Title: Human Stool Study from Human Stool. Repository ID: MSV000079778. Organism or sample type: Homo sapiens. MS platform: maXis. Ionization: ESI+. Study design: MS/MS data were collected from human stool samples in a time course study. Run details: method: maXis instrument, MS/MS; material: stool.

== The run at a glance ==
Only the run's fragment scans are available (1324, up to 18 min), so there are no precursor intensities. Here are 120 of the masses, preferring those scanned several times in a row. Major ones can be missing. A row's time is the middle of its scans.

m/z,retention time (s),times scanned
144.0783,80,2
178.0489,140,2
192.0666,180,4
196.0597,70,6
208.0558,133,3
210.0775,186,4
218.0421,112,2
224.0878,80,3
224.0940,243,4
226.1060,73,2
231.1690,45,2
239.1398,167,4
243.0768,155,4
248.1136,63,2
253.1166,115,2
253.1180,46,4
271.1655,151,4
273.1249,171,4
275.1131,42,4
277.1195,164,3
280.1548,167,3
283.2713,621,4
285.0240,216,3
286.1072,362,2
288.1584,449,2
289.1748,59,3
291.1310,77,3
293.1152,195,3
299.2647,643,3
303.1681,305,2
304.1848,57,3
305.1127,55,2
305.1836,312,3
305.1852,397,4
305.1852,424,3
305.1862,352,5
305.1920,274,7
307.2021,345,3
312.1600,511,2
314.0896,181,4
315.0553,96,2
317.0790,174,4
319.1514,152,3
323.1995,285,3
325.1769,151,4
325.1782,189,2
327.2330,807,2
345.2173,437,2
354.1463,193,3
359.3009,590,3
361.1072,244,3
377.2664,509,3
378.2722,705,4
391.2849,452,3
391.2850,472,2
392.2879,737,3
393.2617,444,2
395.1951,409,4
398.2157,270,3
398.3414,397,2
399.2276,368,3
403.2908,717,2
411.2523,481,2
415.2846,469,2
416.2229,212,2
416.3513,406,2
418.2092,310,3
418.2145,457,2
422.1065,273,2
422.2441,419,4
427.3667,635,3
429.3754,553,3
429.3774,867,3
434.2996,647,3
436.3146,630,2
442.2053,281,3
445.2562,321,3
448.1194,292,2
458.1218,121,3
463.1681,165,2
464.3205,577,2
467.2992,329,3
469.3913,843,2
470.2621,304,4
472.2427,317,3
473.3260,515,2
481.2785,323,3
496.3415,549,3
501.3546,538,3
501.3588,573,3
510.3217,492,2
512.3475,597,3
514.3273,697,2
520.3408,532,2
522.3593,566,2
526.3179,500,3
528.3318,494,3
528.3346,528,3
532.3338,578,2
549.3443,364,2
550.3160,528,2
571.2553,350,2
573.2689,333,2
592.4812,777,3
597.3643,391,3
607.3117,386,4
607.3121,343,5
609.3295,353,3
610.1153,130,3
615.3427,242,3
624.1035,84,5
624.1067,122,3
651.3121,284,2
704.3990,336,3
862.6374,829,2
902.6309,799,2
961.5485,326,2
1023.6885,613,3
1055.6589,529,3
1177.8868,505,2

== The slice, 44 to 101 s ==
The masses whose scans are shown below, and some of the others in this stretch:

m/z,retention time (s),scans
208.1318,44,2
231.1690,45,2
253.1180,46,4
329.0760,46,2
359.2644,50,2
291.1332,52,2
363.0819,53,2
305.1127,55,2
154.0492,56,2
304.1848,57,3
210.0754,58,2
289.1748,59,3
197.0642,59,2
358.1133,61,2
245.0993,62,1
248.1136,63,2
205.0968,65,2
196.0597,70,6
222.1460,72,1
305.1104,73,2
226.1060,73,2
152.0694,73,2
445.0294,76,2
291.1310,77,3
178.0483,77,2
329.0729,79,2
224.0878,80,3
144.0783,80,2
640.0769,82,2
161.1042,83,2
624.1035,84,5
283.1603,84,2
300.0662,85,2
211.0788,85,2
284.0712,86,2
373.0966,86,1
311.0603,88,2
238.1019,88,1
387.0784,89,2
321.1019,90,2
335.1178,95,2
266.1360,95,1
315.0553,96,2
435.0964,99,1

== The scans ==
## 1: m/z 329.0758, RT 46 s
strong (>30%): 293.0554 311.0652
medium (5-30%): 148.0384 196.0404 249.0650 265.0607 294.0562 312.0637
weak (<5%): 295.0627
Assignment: C16H13N2O6+; most likely C16H12N2O6 as [M+H]+. No structure assigned. Confidence 0.95.
Candidates for C16H12N2O6 [M+H]+, with the chance of each:
- Actinocin, Cc1c2oc3c(C)ccc(C(=O)O)c3nc-2c(C(=O)O)c(N)c1=O (11%)
- other (89%)
Peaks:
- 311.0652: C16H11N2O5+ (loss of H2O)
- 293.0554: C16H9N2O4+ (loss of 2 H2O)
- 265.0607: C15H9N2O3+ (loss of CH2O2 + H2O)
- 249.0650: C15H9N2O2+ (loss of CH4O4)
- 148.0384: C8H6NO2+ (loss of C8H7NO4)

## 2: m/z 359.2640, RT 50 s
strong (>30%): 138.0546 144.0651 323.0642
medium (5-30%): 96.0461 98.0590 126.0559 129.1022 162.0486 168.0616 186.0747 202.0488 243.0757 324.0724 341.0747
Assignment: Small ions: 144.0651 C6H10NO3+, 126.0559 C6H8NO2+.

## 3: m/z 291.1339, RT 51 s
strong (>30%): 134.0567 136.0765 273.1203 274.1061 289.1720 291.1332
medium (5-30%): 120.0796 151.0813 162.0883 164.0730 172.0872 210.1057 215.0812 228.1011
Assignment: Ion formula probably C15H19N2O4+. Confidence 0.56.
Peaks:
- 291.1332: C15H19N2O4+ precursor
- 274.1061: C15H16NO4+ (loss of NH3)
- 273.1203: C15H17N2O3+ (loss of H2O)
- 228.1011: C14H14NO2+ (loss of CH5NO2)
- 215.0812: C12H11N2O2+ (loss of C3H8O2)
- 136.0765: C8H10NO+ (loss of C7H9NO3)
- 120.0796: C8H10N+ (loss of C7H9NO4)

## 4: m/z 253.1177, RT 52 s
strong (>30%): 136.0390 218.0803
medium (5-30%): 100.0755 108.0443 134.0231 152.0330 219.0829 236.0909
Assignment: [M+H]+ of C12H16N2O4; best candidate, uncertain: 5-(5-aminopentanoylamino)-2-hydroxybenzoic acid, NCCCCC(=O)Nc1ccc(O)c(C(=O)O)c1. Confidence 0.51. Class: Benzene and substituted derivatives.
Candidates for C12H16N2O4 [M+H]+, with the chance of each:
- 5-(5-aminopentanoylamino)-2-hydroxybenzoic acid, NCCCCC(=O)Nc1ccc(O)c(C(=O)O)c1 (51%)
- 5-(4-aminopentanoylamino)-2-hydroxybenzoic acid, CC(N)CCC(=O)Nc1ccc(O)c(C(=O)O)c1 (4%)
- other (45%)
Peaks:
- 236.0909: C12H14NO4+ (loss of NH3)
- 218.0803: C12H12NO3+ (loss of H2O + NH3)
- 152.0330: C7H6NO3+ (loss of C5H11NO)
- 136.0390: C7H6NO2+ (loss of C5H11NO2)
- 134.0231: C7H4NO2+ (loss of C5H13NO2)
- 108.0443: C6H6NO+ (loss of C6H11NO3)
- 100.0755: C5H10NO+ (loss of C7H7NO3)

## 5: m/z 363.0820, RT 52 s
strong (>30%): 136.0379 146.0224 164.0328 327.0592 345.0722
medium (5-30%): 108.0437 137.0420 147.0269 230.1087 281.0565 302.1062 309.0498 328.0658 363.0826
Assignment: Ion formula probably C16H15N2O8+. Confidence 0.64.
Peaks:
- 363.0826: C16H15N2O8+ precursor
- 345.0722: C16H13N2O7+ (loss of H2O)
- 327.0592: C16H11N2O6+ (loss of 2 H2O)
- 309.0498: C16H9N2O5+ (loss of 3 H2O)
- 281.0565: C15H9N2O4+
- 164.0328: C8H6NO3+ (loss of C8H9NO5)
- 136.0379: C7H6NO2+
- 108.0437: C6H6NO+

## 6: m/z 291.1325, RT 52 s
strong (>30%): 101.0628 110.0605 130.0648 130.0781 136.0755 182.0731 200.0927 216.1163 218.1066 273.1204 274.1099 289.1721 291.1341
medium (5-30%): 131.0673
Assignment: Precursor loses H2O to 273.1204. Small ions: 130.0648 C9H8N+. Commonly read as 130.0648 (indole methylene), though other structures fit.

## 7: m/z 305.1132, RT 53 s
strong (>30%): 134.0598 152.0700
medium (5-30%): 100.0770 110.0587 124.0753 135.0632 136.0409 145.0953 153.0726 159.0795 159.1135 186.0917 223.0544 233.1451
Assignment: Ion formula probably C15H17N2O5+. Confidence 0.53.
Peaks:
- 186.0917: C12H12NO+ (loss of C3H5NO4)
- 159.0795: C11H11O+ (loss of C4H6N2O4)
- 152.0700: C8H10NO2+ (loss of C7H7NO3)
- 134.0598: C8H8NO+ (loss of C7H9NO4)
- 124.0753: C7H10NO+ (loss of C8H7NO4)
- 110.0587: C6H8NO+ (loss of C9H9NO4)
- 100.0770: C5H10NO+

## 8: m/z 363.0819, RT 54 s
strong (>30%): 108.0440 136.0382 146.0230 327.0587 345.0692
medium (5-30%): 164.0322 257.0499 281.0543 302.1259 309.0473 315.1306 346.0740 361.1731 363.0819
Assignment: Ion formula probably C16H15N2O8+. Confidence 0.64.
Peaks:
- 363.0819: C16H15N2O8+ precursor
- 345.0692: C16H13N2O7+ (loss of H2O)
- 327.0587: C16H11N2O6+ (loss of 2 H2O)
- 281.0543: C15H9N2O4+
- 136.0382: C7H6NO2+
- 108.0440: C6H6NO+

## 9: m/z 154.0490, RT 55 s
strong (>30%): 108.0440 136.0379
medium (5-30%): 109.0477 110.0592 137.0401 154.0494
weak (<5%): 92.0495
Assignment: C7H8NO3+; most likely C7H7NO3 as [M+H]+. No structure assigned. Confidence 0.95.
Candidates for C7H7NO3 [M+H]+, with the chance of each:
- 5-Aminosalicylic acid, Nc1ccc(O)c(C(=O)O)c1 (28%)
- O=C1C=CC(CO)=CC1=NO (10%)
- 2-Amino-5-hydroxybenzoic acid, Nc1ccc(O)cc1C(=O)O (9%)
- 3-Hydroxyanthranilic acid, Nc1c(O)cccc1C(=O)O (4%)
- 3-aminosalicylic acid, Nc1cccc(C(=O)O)c1O (4%)
- other (45%)
Peaks:
- 154.0494: C7H8NO3+ precursor
- 136.0379: C7H6NO2+ (loss of H2O)
- 110.0592: C6H8NO+ (loss of CO2)
- 108.0440: C6H6NO+ (loss of CH2O2)
- 92.0495: C6H6N+ (loss of CH2O3)

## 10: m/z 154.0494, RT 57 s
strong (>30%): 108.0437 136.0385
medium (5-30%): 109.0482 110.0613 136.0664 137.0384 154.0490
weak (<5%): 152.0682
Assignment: C7H8NO3+; most likely C7H7NO3 as [M+H]+. No structure assigned. A better scan would help confirm this. Confidence 0.87.
Candidates for C7H7NO3 [M+H]+, with the chance of each:
- 5-Aminosalicylic acid, Nc1ccc(O)c(C(=O)O)c1 (18%)
- O=C1C=CC(CO)=CC1=NO (5%)
- 3-Hydroxyanthranilic acid, Nc1c(O)cccc1C(=O)O (4%)
- 2-Amino-5-hydroxybenzoic acid, Nc1ccc(O)cc1C(=O)O (3%)
- other (70%)
Peaks:
- 154.0490: C7H8NO3+ precursor
- 136.0385: C7H6NO2+ (loss of H2O)
- 110.0613: C6H8NO+ (loss of CO2)
- 108.0437: C6H6NO+ (loss of CH2O2)

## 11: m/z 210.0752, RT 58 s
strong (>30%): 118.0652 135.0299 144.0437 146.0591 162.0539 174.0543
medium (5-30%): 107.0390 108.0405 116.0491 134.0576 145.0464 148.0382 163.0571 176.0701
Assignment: Ion formula probably C10H12NO4+. Confidence 0.78.
Peaks:
- 174.0543: C10H8NO2+ (loss of 2 H2O)
- 162.0539: C9H8NO2+ (loss of CH4O2)
- 148.0382: C8H6NO2+ (loss of C2H6O2)
- 146.0591: C9H8NO+ (loss of CH2O2 + H2O)
- 144.0437: C9H6NO+
- 118.0652: C8H8N+ (loss of C2H4O4)
- 116.0491: C8H6N+ (loss of C2H6O4)

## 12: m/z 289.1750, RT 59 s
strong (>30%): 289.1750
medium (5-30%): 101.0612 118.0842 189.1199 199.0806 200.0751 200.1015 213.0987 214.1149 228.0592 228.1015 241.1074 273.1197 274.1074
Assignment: Unknown.

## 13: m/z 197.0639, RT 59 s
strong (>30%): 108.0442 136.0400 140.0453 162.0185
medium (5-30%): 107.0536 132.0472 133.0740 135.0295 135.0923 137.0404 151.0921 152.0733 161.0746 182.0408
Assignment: Ion formula probably C9H10NO4+. What was isolated is the M+1 isotope of that ion.

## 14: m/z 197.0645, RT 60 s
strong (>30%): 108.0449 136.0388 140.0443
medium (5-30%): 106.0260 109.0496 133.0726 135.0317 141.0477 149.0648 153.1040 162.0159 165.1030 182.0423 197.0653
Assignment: Ion formula probably C9H10NO4+. What was isolated is the M+1 isotope of that ion.

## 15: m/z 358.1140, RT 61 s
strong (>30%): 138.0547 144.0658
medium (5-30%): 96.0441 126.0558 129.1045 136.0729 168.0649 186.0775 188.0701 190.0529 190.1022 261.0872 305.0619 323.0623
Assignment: Ion formula probably C15H20NO9+. Confidence 0.57.
Peaks:
- 188.0701: C11H10NO2+ (loss of C4H10O7)
- 168.0649: C8H10NO3+ (loss of C7H10O6)
- 144.0658: C6H10NO3+
- 138.0547: C7H8NO2+
- 126.0558: C6H8NO2+
- 96.0441: C5H6NO+

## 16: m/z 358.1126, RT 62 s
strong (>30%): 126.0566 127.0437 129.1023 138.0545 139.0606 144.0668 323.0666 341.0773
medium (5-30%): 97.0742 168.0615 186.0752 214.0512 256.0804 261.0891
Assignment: Ion formula probably C15H20NO9+.

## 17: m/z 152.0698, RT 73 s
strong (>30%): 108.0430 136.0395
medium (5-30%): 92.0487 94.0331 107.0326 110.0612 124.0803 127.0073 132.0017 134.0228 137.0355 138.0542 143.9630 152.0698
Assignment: Ranked ion formulas (unconfirmed): C8H10NO2+ 0.83. If C8H10NO2+: fragments: 138.0542 C7H8NO2+, 136.0395 C7H6NO2+, 110.0612 C6H8NO+, 108.0430 C6H6NO+, 92.0487 C6H6N+.

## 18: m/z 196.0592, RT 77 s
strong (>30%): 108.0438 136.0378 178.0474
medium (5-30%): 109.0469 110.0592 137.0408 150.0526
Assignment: Composition C9H10NO4+; not identified further. Confidence 1.00. Class: Benzene and substituted derivatives.
Peaks:
- 136.0378: C7H6NO2+ (loss of C2H4O2)
- 110.0592: C6H8NO+ (loss of C3H2O3)
- 108.0438: C6H6NO+ (loss of C3H4O3)

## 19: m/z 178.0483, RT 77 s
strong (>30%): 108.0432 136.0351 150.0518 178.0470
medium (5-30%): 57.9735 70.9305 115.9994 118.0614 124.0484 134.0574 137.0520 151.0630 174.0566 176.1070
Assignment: Precursor loses CO to 150.0518, CO2 to 134.0574.

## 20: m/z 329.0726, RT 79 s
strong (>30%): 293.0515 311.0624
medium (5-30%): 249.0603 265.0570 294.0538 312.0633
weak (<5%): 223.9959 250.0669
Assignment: Precursor loses H2O to 311.0624, 2 H2O to 293.0515, CH2O2 + H2O to 265.0570. Ranked ion formulas (unconfirmed): C14H12F3N2O4+ 0.25.

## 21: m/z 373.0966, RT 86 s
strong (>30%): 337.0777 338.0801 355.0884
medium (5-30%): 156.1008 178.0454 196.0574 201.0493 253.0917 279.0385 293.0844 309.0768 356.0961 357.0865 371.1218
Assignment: Ranked ion formulas (unconfirmed): C17H17N4O4S+ 0.09.

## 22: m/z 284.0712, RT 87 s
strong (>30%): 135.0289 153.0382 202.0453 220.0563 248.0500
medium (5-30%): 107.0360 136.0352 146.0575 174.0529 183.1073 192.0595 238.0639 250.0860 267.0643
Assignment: Precursor loses 2 H2O to 248.0500, CH2O2 to 238.0639, CH2O2 + H2O to 220.0563.

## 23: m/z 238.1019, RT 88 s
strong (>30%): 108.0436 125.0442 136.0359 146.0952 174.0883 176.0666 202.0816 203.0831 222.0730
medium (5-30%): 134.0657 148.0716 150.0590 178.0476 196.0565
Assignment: Precursor loses 2 H2O to 202.0816.

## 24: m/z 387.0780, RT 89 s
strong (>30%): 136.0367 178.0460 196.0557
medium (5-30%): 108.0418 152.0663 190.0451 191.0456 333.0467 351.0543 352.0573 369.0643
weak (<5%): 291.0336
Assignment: Level 4: C15H9F2N8O3+.
Peaks:
- 369.0643: C15H7F2N8O2+ (loss of H2O)
- 291.0336: C12H5F2N4O3+ (loss of C3H4N4)

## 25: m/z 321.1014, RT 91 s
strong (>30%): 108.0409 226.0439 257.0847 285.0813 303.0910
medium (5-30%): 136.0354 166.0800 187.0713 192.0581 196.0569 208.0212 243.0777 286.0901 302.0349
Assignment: Precursor loses H2O to 303.0910, 2 H2O to 285.0813, CH2O2 + H2O to 257.0847, C5H7NO3 to 192.0581.

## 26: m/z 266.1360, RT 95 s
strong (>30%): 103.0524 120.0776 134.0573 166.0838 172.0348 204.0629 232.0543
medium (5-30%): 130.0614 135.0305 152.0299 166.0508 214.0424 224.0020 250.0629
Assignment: Ion formula probably C14H20NO4+. A better scan would help confirm this. Much of the strong signal is not assigned to this ion.

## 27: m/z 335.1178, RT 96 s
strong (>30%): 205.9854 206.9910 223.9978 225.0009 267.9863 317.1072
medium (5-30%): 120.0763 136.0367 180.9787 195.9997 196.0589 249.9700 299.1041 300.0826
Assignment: Precursor loses H2O to 317.1072.

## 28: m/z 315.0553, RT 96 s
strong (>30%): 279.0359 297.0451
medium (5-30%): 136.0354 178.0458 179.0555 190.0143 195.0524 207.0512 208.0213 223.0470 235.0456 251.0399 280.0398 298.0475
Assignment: Precursor loses H2O to 297.0451, CH2O2 + H2O to 251.0399. Ranked ion formulas (unconfirmed): C10H11N4O8+ 0.20.

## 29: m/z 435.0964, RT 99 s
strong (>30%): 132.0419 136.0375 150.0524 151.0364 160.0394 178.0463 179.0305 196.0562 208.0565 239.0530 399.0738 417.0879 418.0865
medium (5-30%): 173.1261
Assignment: Precursor loses 2 H2O to 399.0738. Ranked ion formulas (unconfirmed): C21H20N2NaO5S+ 0.16; C18H19N4O7S+ 0.13.

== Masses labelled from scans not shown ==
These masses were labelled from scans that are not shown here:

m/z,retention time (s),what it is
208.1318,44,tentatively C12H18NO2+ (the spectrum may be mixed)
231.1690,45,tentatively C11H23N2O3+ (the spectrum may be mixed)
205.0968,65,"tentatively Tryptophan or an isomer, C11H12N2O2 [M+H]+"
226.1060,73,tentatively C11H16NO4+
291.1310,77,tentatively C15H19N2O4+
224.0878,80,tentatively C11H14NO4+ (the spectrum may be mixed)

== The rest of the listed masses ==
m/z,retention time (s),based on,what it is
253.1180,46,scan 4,"tentatively 5-(5-aminopentanoylamino)-2-hydroxybenzoic acid, C12H16N2O4 [M+H]+"
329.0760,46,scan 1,probably C16H12N2O6 [M+H]+
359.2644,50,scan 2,unknown
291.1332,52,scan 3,tentatively C15H19N2O4+
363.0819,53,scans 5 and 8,tentatively C16H15N2O8+
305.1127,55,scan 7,tentatively C15H17N2O5+
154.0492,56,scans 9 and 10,probably C7H7NO3 [M+H]+
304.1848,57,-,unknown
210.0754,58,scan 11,tentatively C10H12NO4+
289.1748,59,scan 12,unknown
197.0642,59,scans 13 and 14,perhaps an isotope peak of C9H10NO4+
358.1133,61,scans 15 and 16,tentatively C15H20NO9+
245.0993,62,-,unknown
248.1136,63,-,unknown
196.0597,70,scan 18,C9H10NO4+
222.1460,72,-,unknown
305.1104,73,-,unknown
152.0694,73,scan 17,unknown
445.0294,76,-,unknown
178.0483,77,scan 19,unknown
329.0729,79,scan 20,unknown
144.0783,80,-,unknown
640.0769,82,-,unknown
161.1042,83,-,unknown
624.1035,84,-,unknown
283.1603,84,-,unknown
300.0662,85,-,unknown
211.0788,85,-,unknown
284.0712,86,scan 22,unknown
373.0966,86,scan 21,unknown
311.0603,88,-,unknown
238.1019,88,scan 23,unknown
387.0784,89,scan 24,C15H9F2N8O3+
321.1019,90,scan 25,unknown
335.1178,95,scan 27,unknown
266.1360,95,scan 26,tentatively C14H20NO4+ (the spectrum may be mixed)
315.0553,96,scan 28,unknown
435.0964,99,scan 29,unknown